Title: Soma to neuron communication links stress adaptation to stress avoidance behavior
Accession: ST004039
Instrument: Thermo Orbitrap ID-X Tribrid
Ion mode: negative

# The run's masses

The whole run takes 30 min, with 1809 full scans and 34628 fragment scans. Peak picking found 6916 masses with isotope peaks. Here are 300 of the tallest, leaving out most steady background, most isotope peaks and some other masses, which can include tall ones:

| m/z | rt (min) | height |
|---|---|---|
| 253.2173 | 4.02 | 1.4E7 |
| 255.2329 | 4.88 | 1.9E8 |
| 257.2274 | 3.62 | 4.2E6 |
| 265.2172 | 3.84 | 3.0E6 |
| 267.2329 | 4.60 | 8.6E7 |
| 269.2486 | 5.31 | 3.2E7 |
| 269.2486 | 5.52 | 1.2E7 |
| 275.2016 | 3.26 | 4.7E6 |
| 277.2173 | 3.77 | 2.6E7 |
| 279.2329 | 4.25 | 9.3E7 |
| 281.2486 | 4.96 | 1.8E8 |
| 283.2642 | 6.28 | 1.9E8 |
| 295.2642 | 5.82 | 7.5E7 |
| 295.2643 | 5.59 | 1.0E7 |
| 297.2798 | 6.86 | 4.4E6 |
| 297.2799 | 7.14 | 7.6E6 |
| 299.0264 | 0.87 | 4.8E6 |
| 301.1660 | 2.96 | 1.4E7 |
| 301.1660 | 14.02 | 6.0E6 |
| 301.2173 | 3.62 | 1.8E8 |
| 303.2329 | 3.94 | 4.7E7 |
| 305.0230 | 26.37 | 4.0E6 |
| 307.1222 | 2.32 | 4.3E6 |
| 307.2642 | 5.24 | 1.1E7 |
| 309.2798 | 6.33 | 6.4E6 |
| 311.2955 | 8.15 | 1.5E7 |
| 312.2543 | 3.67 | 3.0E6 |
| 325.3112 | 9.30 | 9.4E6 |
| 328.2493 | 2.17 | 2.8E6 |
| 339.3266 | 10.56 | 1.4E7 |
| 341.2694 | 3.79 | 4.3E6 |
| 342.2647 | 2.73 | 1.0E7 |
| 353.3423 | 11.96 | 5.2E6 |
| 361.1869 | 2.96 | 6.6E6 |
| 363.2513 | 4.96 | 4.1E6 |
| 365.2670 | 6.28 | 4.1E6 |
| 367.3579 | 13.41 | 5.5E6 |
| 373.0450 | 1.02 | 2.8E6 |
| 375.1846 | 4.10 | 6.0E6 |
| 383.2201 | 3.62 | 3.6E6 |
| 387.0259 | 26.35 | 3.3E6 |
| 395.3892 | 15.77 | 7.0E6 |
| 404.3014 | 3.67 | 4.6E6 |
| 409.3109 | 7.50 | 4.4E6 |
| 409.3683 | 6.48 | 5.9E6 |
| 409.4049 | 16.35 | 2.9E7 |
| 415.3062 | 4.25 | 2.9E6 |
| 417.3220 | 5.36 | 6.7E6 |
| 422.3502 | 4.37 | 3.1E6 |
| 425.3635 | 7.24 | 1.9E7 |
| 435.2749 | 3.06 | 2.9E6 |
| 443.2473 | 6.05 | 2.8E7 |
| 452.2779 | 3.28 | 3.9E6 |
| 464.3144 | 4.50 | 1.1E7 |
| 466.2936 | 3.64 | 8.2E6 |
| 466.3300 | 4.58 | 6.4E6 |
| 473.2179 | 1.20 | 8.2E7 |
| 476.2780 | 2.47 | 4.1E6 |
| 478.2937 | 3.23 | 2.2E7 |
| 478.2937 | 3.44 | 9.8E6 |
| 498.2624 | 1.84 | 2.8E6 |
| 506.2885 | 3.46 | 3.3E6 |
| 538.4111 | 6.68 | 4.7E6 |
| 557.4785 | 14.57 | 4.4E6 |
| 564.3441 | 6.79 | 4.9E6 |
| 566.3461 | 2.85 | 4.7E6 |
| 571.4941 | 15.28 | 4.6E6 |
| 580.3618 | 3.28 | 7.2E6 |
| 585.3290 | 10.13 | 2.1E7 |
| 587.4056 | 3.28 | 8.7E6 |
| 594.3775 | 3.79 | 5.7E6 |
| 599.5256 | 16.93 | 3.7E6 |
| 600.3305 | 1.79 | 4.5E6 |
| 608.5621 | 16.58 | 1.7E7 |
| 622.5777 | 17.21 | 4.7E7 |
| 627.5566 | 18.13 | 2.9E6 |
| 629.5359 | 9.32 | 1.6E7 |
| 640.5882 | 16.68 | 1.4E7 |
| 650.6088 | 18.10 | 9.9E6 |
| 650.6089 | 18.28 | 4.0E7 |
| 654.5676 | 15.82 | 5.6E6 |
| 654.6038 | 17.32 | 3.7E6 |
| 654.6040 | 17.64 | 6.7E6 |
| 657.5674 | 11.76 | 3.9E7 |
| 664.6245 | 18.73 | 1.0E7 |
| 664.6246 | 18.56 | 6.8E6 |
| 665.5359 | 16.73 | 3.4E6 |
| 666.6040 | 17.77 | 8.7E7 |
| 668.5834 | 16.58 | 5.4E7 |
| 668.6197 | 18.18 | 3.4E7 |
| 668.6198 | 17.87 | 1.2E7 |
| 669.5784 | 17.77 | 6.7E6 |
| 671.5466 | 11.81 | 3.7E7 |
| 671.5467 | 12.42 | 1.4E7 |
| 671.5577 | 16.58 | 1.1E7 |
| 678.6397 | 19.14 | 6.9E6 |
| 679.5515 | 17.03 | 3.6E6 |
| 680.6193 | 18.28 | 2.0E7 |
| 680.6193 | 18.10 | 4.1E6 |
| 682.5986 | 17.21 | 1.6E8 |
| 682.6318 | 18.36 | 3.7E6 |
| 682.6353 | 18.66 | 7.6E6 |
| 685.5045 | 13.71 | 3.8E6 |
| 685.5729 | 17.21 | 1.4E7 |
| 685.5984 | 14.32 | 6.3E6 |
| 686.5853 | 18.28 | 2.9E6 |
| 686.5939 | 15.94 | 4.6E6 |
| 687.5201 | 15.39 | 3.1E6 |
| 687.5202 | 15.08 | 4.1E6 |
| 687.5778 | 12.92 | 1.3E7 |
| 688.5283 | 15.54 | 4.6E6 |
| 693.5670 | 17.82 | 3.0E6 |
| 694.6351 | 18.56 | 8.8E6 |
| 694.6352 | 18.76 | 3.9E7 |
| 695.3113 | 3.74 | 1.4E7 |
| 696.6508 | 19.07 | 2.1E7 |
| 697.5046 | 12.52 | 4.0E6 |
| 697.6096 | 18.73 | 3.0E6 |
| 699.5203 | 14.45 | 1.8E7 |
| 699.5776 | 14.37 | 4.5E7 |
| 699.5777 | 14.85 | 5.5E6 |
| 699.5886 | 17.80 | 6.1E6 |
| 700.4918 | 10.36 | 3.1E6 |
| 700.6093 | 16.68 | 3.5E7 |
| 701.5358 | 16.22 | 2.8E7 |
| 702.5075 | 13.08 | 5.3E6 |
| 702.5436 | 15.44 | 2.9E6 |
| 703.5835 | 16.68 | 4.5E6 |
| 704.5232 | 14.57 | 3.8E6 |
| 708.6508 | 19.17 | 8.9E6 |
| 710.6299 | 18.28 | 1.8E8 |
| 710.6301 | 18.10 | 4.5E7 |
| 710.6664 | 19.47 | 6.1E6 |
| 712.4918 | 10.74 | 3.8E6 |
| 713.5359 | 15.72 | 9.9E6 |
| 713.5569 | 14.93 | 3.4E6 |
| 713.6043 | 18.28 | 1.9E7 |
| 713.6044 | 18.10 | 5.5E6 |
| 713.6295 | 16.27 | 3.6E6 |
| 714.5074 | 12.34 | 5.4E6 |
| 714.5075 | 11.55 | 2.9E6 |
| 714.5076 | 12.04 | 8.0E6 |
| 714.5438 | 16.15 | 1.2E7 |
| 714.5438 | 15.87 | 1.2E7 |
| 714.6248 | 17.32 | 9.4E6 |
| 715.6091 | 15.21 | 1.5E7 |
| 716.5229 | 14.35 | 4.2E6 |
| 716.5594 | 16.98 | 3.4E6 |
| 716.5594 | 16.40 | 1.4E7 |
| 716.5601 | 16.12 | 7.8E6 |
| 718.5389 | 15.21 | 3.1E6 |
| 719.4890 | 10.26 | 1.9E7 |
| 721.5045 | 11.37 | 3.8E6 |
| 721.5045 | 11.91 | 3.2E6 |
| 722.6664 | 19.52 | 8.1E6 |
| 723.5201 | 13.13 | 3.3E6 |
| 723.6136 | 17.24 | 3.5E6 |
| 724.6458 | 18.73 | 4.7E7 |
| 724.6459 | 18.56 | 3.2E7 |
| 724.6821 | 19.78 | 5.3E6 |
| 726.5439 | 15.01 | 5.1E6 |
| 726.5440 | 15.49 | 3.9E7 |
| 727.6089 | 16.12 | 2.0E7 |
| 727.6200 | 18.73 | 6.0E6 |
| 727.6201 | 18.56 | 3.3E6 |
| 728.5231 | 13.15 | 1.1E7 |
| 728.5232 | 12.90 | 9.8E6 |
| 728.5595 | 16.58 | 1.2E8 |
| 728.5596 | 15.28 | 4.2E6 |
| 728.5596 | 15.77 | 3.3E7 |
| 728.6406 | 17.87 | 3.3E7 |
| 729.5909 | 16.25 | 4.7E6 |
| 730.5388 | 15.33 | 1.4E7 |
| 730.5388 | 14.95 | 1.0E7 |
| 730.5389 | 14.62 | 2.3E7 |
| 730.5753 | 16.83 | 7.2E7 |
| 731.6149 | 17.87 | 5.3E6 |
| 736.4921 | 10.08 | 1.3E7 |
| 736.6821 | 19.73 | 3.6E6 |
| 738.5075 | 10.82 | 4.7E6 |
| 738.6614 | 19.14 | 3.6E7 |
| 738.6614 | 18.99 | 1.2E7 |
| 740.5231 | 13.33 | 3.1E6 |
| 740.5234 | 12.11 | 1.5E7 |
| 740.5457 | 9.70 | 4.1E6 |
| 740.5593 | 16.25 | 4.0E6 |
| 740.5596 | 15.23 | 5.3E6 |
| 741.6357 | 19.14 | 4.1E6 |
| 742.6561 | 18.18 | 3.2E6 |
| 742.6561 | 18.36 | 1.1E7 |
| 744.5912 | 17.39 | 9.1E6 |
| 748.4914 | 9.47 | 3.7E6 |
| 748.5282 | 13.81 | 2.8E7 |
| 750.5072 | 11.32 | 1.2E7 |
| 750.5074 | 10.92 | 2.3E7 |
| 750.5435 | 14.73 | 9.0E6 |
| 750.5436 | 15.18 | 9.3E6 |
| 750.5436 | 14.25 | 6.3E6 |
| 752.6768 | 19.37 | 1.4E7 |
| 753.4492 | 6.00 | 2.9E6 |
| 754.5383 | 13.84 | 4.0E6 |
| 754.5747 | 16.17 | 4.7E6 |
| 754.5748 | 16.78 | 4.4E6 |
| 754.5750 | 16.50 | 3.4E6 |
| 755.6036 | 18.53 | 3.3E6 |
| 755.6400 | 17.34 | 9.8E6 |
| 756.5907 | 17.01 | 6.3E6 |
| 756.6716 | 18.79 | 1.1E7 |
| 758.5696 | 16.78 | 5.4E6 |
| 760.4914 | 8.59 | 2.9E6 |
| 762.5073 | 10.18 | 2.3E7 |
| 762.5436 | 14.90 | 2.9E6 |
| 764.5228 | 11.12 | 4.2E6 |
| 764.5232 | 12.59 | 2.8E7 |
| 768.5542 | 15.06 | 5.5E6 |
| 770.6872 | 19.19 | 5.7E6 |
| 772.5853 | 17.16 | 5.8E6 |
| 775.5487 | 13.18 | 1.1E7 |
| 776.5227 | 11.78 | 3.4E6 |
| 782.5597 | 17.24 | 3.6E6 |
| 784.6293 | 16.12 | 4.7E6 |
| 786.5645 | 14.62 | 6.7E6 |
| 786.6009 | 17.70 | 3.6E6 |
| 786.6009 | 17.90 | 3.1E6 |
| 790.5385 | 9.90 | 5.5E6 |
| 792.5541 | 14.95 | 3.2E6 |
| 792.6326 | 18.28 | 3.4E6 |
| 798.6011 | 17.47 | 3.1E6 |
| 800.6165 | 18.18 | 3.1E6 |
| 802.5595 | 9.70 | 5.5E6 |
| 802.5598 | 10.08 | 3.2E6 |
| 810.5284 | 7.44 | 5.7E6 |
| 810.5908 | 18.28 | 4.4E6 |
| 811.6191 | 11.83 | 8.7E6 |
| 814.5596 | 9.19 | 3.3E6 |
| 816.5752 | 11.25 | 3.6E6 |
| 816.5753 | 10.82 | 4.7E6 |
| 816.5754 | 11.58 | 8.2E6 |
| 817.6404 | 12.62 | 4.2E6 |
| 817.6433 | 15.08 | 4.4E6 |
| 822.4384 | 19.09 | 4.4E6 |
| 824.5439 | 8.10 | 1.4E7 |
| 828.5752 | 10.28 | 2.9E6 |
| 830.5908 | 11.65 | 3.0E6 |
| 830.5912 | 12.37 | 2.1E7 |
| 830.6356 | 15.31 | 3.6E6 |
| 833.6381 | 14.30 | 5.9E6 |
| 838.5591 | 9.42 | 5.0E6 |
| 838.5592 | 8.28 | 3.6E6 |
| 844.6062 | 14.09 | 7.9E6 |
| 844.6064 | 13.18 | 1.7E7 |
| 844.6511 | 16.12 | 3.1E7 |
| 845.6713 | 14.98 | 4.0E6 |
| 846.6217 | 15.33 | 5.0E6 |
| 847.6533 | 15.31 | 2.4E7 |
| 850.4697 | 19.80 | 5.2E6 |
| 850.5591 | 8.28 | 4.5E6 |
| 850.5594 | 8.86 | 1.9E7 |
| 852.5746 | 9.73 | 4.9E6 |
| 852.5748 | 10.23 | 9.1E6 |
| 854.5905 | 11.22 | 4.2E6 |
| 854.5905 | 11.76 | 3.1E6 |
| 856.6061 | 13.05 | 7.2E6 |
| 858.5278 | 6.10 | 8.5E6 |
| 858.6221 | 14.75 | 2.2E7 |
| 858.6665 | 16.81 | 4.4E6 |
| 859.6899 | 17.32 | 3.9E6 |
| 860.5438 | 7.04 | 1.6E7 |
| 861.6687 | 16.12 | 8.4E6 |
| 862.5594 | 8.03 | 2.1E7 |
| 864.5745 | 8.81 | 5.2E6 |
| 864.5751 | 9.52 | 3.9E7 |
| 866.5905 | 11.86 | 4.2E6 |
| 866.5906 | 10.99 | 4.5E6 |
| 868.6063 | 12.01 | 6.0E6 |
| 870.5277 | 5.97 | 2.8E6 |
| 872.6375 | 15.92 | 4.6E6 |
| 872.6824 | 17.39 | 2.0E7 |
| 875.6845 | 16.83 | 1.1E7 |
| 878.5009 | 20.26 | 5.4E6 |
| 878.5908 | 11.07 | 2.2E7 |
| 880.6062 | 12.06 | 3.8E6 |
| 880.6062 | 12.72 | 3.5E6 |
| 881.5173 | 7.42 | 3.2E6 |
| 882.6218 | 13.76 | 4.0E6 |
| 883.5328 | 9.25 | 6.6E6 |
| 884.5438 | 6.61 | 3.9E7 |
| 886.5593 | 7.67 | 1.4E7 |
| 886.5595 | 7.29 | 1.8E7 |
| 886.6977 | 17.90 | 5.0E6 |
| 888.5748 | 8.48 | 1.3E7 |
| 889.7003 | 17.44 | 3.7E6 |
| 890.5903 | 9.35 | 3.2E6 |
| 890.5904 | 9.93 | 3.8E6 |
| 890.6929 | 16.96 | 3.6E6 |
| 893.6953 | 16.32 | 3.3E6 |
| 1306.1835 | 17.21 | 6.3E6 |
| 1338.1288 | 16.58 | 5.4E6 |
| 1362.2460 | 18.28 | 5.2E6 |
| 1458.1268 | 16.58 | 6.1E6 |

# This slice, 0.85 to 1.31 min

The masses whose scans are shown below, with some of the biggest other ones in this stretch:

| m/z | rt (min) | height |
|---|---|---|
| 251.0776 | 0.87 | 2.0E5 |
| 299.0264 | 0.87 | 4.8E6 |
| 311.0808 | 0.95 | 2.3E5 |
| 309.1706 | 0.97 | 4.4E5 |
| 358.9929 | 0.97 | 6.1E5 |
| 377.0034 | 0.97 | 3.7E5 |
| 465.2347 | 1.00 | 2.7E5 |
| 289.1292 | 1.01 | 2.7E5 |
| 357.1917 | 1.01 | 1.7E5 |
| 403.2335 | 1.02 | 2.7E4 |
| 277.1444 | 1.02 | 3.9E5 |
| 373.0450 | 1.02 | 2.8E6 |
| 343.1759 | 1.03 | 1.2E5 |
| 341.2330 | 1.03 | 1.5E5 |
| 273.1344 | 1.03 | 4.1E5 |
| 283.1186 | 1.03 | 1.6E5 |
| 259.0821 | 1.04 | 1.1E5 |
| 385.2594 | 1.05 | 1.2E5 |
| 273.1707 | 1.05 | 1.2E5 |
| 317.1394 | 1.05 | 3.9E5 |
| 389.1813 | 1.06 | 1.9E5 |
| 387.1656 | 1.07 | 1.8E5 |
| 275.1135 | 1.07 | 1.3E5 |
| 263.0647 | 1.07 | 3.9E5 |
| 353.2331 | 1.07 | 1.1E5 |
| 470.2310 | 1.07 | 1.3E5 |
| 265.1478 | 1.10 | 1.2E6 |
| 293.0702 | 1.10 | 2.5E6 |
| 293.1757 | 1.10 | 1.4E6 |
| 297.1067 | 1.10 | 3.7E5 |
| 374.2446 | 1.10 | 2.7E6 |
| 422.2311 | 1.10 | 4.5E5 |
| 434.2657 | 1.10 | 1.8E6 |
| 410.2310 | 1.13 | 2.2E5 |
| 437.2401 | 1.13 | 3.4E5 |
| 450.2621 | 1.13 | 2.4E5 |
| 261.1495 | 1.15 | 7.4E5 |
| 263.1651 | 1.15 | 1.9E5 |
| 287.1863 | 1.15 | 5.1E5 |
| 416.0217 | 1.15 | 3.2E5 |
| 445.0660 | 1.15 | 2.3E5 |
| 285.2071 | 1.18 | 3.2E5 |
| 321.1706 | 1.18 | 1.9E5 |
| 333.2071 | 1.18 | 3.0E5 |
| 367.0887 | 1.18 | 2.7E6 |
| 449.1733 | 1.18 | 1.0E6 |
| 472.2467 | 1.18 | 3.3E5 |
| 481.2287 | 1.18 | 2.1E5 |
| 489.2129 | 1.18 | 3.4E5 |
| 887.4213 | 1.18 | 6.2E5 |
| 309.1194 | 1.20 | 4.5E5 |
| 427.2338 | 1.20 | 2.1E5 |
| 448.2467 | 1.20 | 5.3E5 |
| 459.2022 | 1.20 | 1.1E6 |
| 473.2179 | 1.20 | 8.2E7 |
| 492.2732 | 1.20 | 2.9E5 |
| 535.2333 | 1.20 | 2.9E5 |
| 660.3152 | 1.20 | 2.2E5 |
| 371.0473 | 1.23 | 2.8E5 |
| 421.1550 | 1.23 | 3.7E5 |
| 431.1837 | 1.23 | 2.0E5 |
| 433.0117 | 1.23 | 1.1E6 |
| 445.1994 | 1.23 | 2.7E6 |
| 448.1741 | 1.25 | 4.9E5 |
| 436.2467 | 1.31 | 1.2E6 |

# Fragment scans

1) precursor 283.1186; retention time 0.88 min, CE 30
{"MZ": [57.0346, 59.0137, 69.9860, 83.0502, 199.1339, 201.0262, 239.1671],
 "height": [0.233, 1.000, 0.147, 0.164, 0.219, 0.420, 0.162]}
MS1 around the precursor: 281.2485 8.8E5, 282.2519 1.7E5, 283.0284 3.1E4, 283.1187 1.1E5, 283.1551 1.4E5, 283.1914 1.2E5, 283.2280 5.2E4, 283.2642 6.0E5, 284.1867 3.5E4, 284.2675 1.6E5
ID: Best ion formula, uncertain: C14H19O6-. The spectrum may be mixed.
Annotated peaks: 199.1339: C11H19O3- (loss of C3O3); 83.0502: C5H7O-; 59.0137: C2H3O2-; 57.0346: C3H5O-

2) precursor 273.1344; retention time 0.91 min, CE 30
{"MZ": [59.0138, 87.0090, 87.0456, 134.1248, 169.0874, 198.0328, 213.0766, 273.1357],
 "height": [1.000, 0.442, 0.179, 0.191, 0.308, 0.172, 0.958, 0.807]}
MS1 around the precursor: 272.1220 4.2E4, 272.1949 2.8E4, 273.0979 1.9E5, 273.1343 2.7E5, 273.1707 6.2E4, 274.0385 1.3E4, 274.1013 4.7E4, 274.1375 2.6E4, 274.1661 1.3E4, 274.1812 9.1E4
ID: The ion is C13H21O6-.
Annotated peaks: 273.1357: precursor; 213.0766: C10H13O5- (loss of C3H8O); 169.0874: C9H13O3- (loss of C4H8O3); 87.0456: C4H7O2- (loss of C9H14O4); 87.0090: C3H3O3- (loss of C10H18O3); 59.0138: C2H3O2-

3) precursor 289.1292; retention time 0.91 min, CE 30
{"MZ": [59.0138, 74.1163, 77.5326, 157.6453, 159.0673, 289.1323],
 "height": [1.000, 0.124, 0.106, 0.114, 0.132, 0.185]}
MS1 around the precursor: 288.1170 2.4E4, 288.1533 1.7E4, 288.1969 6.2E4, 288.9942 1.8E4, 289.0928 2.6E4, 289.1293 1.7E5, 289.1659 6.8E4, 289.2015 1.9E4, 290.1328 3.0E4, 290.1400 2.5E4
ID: The ion is C13H21O7-. This scan alone may not settle the call.
Annotated peaks: 289.1323: precursor; 59.0138: C2H3O2-

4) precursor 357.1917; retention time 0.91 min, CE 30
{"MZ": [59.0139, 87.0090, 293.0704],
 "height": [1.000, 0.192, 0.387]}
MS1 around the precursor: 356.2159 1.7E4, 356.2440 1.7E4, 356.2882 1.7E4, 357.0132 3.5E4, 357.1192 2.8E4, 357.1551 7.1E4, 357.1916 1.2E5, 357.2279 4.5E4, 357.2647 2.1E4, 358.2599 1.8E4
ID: The ion is C18H29O7-.
Annotated peaks: 87.0090: C3H3O3-; 59.0139: C2H3O2-

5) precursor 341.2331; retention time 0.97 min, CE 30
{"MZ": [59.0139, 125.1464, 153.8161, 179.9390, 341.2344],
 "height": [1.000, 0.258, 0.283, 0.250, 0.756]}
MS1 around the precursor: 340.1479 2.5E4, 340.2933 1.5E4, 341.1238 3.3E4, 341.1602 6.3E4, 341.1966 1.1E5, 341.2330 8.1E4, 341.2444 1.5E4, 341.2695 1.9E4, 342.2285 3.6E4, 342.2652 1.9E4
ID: The ion is C19H33O5-.
Annotated peaks: 341.2344: precursor; 59.0139: C2H3O2-

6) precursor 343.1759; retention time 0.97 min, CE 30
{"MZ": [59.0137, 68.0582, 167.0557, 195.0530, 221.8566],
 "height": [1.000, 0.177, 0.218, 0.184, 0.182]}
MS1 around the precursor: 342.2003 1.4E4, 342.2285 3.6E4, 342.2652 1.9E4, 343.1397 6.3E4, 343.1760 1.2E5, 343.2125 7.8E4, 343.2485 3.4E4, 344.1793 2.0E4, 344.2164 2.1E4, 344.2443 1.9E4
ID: The ion is C17H27O7-.
Annotated peaks: 167.0557: C5H11O6- (loss of C12H16O); 59.0137: C2H3O2-

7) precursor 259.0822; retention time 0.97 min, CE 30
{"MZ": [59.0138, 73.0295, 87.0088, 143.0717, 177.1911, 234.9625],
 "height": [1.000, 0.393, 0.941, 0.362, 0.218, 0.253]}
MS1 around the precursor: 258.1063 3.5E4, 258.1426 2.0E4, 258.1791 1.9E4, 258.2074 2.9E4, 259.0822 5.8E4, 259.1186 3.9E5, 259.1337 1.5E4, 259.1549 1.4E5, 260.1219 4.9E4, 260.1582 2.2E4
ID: The ion is C11H15O7-.
Annotated peaks: 143.0717: C7H11O3- (loss of C4H4O4); 87.0088: C3H3O3- (loss of C8H12O4); 73.0295: C3H5O2- (loss of C8H10O5); 59.0138: C2H3O2-

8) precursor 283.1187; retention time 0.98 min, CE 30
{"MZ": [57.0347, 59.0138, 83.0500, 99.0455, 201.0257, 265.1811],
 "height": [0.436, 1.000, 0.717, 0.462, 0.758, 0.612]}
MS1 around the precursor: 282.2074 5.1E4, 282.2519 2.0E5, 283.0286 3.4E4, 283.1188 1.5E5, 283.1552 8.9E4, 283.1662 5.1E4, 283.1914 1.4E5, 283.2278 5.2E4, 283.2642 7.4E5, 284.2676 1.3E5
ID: The ion is C14H19O6-. Another ion of the same compound would help confirm this.
Annotated peaks: 99.0455: C5H7O2- (loss of C9H12O4); 83.0500: C5H7O-; 59.0138: C2H3O2-; 57.0347: C3H5O-

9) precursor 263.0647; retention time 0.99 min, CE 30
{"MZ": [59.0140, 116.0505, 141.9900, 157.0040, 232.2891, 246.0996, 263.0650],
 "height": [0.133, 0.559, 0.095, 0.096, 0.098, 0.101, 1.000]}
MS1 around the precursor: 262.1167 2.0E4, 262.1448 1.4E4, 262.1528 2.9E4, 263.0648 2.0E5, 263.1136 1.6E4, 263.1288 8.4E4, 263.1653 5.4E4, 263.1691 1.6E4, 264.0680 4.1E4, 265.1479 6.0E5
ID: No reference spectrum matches. Formula: undetermined.

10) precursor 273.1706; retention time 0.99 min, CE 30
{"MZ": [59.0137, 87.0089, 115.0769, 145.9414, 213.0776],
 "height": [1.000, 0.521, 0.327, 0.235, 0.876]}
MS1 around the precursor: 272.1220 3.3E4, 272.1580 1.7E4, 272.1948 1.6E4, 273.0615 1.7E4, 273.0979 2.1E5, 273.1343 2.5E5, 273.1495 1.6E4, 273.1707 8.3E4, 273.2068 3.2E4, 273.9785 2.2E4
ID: Likely formula C13H24O3 ([M+HCOO]-, ion C14H25O5-). The spectrum may be mixed.
Annotated peaks: 115.0769: C6H11O2- (loss of C8H14O3); 87.0089: C3H3O3- (loss of C11H22O2); 59.0137: C2H3O2-

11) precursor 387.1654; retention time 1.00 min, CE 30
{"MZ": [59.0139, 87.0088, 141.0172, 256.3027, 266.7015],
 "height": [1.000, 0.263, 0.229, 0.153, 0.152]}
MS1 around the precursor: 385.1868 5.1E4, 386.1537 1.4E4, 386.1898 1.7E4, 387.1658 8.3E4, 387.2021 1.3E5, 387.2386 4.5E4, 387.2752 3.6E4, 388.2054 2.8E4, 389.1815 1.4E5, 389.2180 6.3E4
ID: Best ion formula, uncertain: C18H27O9-. The spectrum may be mixed.
Annotated peaks: 87.0088: C3H3O3-; 59.0139: C2H3O2-

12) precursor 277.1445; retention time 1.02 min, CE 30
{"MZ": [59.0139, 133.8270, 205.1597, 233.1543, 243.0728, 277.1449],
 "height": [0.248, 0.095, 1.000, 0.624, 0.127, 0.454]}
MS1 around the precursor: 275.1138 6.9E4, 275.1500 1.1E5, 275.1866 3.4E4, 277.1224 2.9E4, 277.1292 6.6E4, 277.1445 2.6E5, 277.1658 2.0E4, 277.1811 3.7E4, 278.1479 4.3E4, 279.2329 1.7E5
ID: Likely formula C16H22O4 ([M-H]-, ion C16H21O4-).
Chance of each structure for C16H22O4 [M-H]-: CC1(C)CCCC2(C)C3C(=CCC12)C(=O)OC3OC=O 12%; Octyl hydrogen phthalate, CCCCCCCCOC(=O)c1ccccc1C(=O)O 3%; CC1=C(C(=O)C(=O)O)C(C)(C=O)CC2CC(C)(C)CC12 3%; something else 82%
Annotated peaks: 277.1449: precursor; 233.1543: C15H21O2- (loss of CO2); 205.1597: C14H21O- (loss of C2O3); 59.0139: C2H3O2-

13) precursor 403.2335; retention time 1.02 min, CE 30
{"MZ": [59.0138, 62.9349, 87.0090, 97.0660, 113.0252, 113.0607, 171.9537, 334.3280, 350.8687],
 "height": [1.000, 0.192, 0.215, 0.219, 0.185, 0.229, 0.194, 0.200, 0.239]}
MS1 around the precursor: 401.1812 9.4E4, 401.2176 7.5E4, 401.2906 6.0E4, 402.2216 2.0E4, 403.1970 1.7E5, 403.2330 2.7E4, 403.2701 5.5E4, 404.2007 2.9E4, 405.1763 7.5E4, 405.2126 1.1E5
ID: The ion is C20H35O8-.
Annotated peaks: 113.0607: C6H9O2-; 113.0252: C5H5O3-; 97.0660: C6H9O-; 87.0090: C3H3O3-; 59.0138: C2H3O2-

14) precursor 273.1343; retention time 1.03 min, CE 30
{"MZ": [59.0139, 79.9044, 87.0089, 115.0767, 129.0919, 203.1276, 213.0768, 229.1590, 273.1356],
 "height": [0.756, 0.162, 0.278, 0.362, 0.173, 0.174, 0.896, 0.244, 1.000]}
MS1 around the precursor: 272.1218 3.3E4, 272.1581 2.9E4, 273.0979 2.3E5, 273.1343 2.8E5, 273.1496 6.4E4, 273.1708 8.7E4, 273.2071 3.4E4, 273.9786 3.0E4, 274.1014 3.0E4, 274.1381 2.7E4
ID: The ion is C13H21O6-.
Annotated peaks: 273.1356: precursor; 213.0768: C10H13O5- (loss of C3H8O); 129.0919: C7H13O2- (loss of C6H8O4); 115.0767: C6H11O2- (loss of C7H10O4); 87.0089: C3H3O3- (loss of C10H18O3); 59.0139: C2H3O2-

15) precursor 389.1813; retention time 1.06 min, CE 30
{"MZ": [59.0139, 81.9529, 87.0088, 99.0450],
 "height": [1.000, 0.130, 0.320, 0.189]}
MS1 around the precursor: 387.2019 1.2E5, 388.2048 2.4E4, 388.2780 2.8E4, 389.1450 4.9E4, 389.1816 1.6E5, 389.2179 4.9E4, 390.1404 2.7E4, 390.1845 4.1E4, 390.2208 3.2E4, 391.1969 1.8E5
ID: The ion is C18H29O9-.
Annotated peaks: 99.0450: C5H7O2-; 87.0088: C3H3O3-; 59.0139: C2H3O2-

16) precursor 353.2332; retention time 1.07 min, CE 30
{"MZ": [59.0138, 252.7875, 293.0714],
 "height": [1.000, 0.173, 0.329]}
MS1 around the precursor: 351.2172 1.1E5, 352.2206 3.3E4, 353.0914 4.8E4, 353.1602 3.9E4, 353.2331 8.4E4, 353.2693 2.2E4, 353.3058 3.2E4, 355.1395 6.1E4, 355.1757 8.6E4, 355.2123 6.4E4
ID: The ion is C20H33O5-.
Annotated peaks: 59.0138: C2H3O2-

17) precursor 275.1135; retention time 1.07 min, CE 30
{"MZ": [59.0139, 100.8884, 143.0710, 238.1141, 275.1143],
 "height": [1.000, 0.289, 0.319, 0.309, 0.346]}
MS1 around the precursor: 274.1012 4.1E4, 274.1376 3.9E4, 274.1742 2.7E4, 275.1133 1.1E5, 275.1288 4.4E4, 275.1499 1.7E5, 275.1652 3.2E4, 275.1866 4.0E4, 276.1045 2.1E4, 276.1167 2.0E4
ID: The ion is C12H19O7-.
Annotated peaks: 275.1143: precursor; 143.0710: C7H11O3- (loss of C5H8O4); 59.0139: C2H3O2-

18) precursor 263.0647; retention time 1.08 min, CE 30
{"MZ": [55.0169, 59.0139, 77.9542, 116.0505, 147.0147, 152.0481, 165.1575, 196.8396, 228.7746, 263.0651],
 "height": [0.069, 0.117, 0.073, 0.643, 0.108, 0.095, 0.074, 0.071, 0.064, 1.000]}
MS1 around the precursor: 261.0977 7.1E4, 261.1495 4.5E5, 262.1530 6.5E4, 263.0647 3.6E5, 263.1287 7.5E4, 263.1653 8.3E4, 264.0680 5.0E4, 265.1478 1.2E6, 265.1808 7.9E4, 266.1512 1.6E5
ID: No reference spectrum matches. Ranked ion formulas (unconfirmed): C16H11N2S- 0.14.

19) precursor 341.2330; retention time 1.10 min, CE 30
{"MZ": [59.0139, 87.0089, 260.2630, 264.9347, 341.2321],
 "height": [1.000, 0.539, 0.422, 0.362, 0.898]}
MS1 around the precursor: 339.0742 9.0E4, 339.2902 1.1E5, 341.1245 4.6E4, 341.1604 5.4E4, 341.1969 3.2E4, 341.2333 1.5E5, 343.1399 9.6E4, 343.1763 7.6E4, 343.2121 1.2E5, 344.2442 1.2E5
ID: The ion is C19H33O5-.
Annotated peaks: 341.2321: precursor; 87.0089: C3H3O3-; 59.0139: C2H3O2-

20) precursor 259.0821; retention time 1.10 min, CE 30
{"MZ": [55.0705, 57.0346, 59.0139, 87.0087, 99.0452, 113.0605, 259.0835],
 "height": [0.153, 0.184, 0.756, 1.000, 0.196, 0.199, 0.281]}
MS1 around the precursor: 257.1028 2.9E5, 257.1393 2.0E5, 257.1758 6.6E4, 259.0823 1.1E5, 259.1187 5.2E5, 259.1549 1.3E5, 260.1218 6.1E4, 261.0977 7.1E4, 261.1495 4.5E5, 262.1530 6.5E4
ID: The ion is C11H15O7-.
Annotated peaks: 259.0835: precursor; 113.0605: C6H9O2- (loss of C5H6O5); 99.0452: C5H7O2- (loss of C6H8O5); 87.0087: C3H3O3- (loss of C8H12O4); 59.0139: C2H3O2-; 57.0346: C3H5O-

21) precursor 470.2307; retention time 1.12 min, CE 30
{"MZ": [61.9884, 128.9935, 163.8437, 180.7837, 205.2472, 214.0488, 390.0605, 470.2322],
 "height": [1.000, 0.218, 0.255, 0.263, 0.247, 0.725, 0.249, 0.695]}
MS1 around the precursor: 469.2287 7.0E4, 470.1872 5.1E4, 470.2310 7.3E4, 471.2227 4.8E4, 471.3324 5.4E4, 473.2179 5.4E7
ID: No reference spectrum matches. Ranked ion formulas (unconfirmed): C23H37NO7P- 0.22.

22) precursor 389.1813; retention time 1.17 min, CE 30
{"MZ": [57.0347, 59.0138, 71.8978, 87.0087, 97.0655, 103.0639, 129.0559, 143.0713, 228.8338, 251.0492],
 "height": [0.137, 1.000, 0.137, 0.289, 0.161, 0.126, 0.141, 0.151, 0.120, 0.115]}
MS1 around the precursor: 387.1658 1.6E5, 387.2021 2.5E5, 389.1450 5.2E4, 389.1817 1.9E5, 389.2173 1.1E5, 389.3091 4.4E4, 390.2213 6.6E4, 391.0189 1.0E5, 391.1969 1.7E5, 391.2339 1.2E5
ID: The ion is C18H29O9-.
Annotated peaks: 143.0713: C7H11O3-; 129.0559: C6H9O3-; 97.0655: C6H9O-; 87.0087: C3H3O3-; 59.0138: C2H3O2-; 57.0347: C3H5O-

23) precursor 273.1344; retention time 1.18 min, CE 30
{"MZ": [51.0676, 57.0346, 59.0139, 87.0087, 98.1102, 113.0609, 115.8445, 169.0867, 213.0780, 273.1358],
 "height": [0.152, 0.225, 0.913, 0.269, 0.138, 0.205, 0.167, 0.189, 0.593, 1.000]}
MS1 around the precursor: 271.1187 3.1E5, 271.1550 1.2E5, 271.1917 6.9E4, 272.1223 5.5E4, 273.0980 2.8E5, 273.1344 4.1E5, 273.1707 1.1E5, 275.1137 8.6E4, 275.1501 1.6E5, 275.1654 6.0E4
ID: The ion is C13H21O6-.
Annotated peaks: 273.1358: precursor; 169.0867: C9H13O3- (loss of C4H8O3); 113.0609: C6H9O2- (loss of C7H12O4); 87.0087: C3H3O3- (loss of C10H18O3); 59.0139: C2H3O2-; 57.0346: C3H5O-

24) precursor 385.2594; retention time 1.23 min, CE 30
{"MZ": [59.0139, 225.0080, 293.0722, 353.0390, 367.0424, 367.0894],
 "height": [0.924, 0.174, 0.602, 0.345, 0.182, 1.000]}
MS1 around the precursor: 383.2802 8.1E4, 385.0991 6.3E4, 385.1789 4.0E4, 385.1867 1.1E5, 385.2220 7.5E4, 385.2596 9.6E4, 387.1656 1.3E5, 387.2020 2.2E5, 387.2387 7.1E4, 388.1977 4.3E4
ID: The ion is C21H37O6-. This scan alone may not settle the call. The spectrum may be mixed.

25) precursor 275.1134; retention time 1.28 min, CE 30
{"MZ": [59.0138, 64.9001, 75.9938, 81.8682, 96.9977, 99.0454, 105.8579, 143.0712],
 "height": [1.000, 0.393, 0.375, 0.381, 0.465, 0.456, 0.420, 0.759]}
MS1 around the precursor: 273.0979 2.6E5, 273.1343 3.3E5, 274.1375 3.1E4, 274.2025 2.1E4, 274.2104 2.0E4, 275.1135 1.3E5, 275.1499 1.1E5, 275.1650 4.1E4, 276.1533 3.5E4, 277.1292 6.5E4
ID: Best ion formula, uncertain: C12H19O7-. The spectrum may be mixed.
Annotated peaks: 143.0712: C7H11O3- (loss of C5H8O4); 99.0454: C5H7O2- (loss of C7H12O5); 59.0138: C2H3O2-

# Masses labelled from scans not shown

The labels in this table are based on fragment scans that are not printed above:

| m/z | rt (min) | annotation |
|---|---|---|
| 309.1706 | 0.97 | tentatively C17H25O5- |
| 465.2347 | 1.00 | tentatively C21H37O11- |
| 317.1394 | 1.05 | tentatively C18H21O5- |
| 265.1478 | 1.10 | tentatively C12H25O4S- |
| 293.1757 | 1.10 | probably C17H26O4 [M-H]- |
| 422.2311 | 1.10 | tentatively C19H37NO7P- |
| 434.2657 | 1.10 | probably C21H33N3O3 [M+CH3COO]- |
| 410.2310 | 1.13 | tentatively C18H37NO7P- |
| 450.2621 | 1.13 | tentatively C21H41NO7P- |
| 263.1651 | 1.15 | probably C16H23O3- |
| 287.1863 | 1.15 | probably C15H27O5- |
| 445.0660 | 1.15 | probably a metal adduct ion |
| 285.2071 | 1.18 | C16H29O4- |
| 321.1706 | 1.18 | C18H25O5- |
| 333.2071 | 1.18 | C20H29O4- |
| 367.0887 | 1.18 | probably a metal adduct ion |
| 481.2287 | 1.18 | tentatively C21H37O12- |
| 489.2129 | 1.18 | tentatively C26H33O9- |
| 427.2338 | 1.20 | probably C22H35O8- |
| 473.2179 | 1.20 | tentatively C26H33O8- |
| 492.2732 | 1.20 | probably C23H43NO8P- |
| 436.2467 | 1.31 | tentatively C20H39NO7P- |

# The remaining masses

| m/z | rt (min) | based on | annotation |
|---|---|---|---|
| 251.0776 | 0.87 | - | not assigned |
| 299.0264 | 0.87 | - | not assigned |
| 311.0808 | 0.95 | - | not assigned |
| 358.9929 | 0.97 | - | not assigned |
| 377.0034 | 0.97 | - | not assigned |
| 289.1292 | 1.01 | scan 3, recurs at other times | probably C13H21O7- (perhaps background, or a peak's tail) |
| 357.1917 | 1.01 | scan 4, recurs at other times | C18H29O7- (perhaps background, or a peak's tail) |
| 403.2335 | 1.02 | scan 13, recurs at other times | C20H35O8- (perhaps background, or a peak's tail) |
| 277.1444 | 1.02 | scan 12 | probably C16H22O4 [M-H]- |
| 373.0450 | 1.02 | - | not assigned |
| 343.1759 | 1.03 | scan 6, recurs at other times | C17H27O7- (perhaps background, or a peak's tail) |
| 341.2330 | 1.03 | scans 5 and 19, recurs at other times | C19H33O5- (perhaps background, or a peak's tail) |
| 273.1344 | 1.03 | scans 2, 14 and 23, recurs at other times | C13H21O6- (perhaps background, or a peak's tail) |
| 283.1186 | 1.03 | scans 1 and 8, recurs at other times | tentatively C14H19O6- (the spectrum may be mixed) (perhaps background, or a peak's tail) |
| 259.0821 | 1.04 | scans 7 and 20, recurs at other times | C11H15O7- (perhaps background, or a peak's tail) |
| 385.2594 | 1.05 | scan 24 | probably C21H37O6- (the spectrum may be mixed) |
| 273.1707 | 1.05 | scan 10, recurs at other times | probably C13H24O3 [M+HCOO]- (the spectrum may be mixed) (perhaps background, or a peak's tail) |
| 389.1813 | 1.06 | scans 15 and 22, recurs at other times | C18H29O9- (perhaps background, or a peak's tail) |
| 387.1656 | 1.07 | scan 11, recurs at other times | tentatively C18H27O9- (the spectrum may be mixed) (perhaps background, or a peak's tail) |
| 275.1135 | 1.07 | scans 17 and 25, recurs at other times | C12H19O7- (perhaps background, or a peak's tail) |
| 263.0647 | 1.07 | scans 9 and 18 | not assigned |
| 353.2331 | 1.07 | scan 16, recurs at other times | C20H33O5- (perhaps background, or a peak's tail) |
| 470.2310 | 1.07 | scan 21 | not assigned |
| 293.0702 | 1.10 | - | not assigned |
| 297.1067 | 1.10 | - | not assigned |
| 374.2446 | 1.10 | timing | probably [M-H]- of the molecule that gives 434.2657 (C21H33N3O3) |
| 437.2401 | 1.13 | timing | probably [M+NO3]- of the molecule that gives 434.2657 (C21H33N3O3) |
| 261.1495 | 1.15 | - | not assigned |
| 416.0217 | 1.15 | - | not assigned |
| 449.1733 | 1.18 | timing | probably [M+Cl]- of the molecule that gives 473.2179 (tentatively C24H30O6) |
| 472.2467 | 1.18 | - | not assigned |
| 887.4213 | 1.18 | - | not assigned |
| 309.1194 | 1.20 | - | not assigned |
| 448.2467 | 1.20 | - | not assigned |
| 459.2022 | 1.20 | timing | probably [M+HCOO]- of the molecule that gives 473.2179 (tentatively C24H30O6) |
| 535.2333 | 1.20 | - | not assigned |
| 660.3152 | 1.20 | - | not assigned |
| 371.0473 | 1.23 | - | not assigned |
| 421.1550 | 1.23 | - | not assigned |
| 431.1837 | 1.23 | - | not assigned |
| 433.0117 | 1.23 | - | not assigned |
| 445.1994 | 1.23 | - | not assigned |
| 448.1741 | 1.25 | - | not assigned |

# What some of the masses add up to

- At 1.10 min, 3 masses probably come from one molecule, C21H33N3O3: 434.2657 [M+CH3COO]-, 374.2446 [M-H]- and 437.2401 [M+NO3]-.
- At 1.20 min, 3 masses probably come from one molecule, C24H30O6: 473.2179 [M+CH3COO]-, 459.2022 [M+HCOO]- and 449.1733 [M+Cl]-.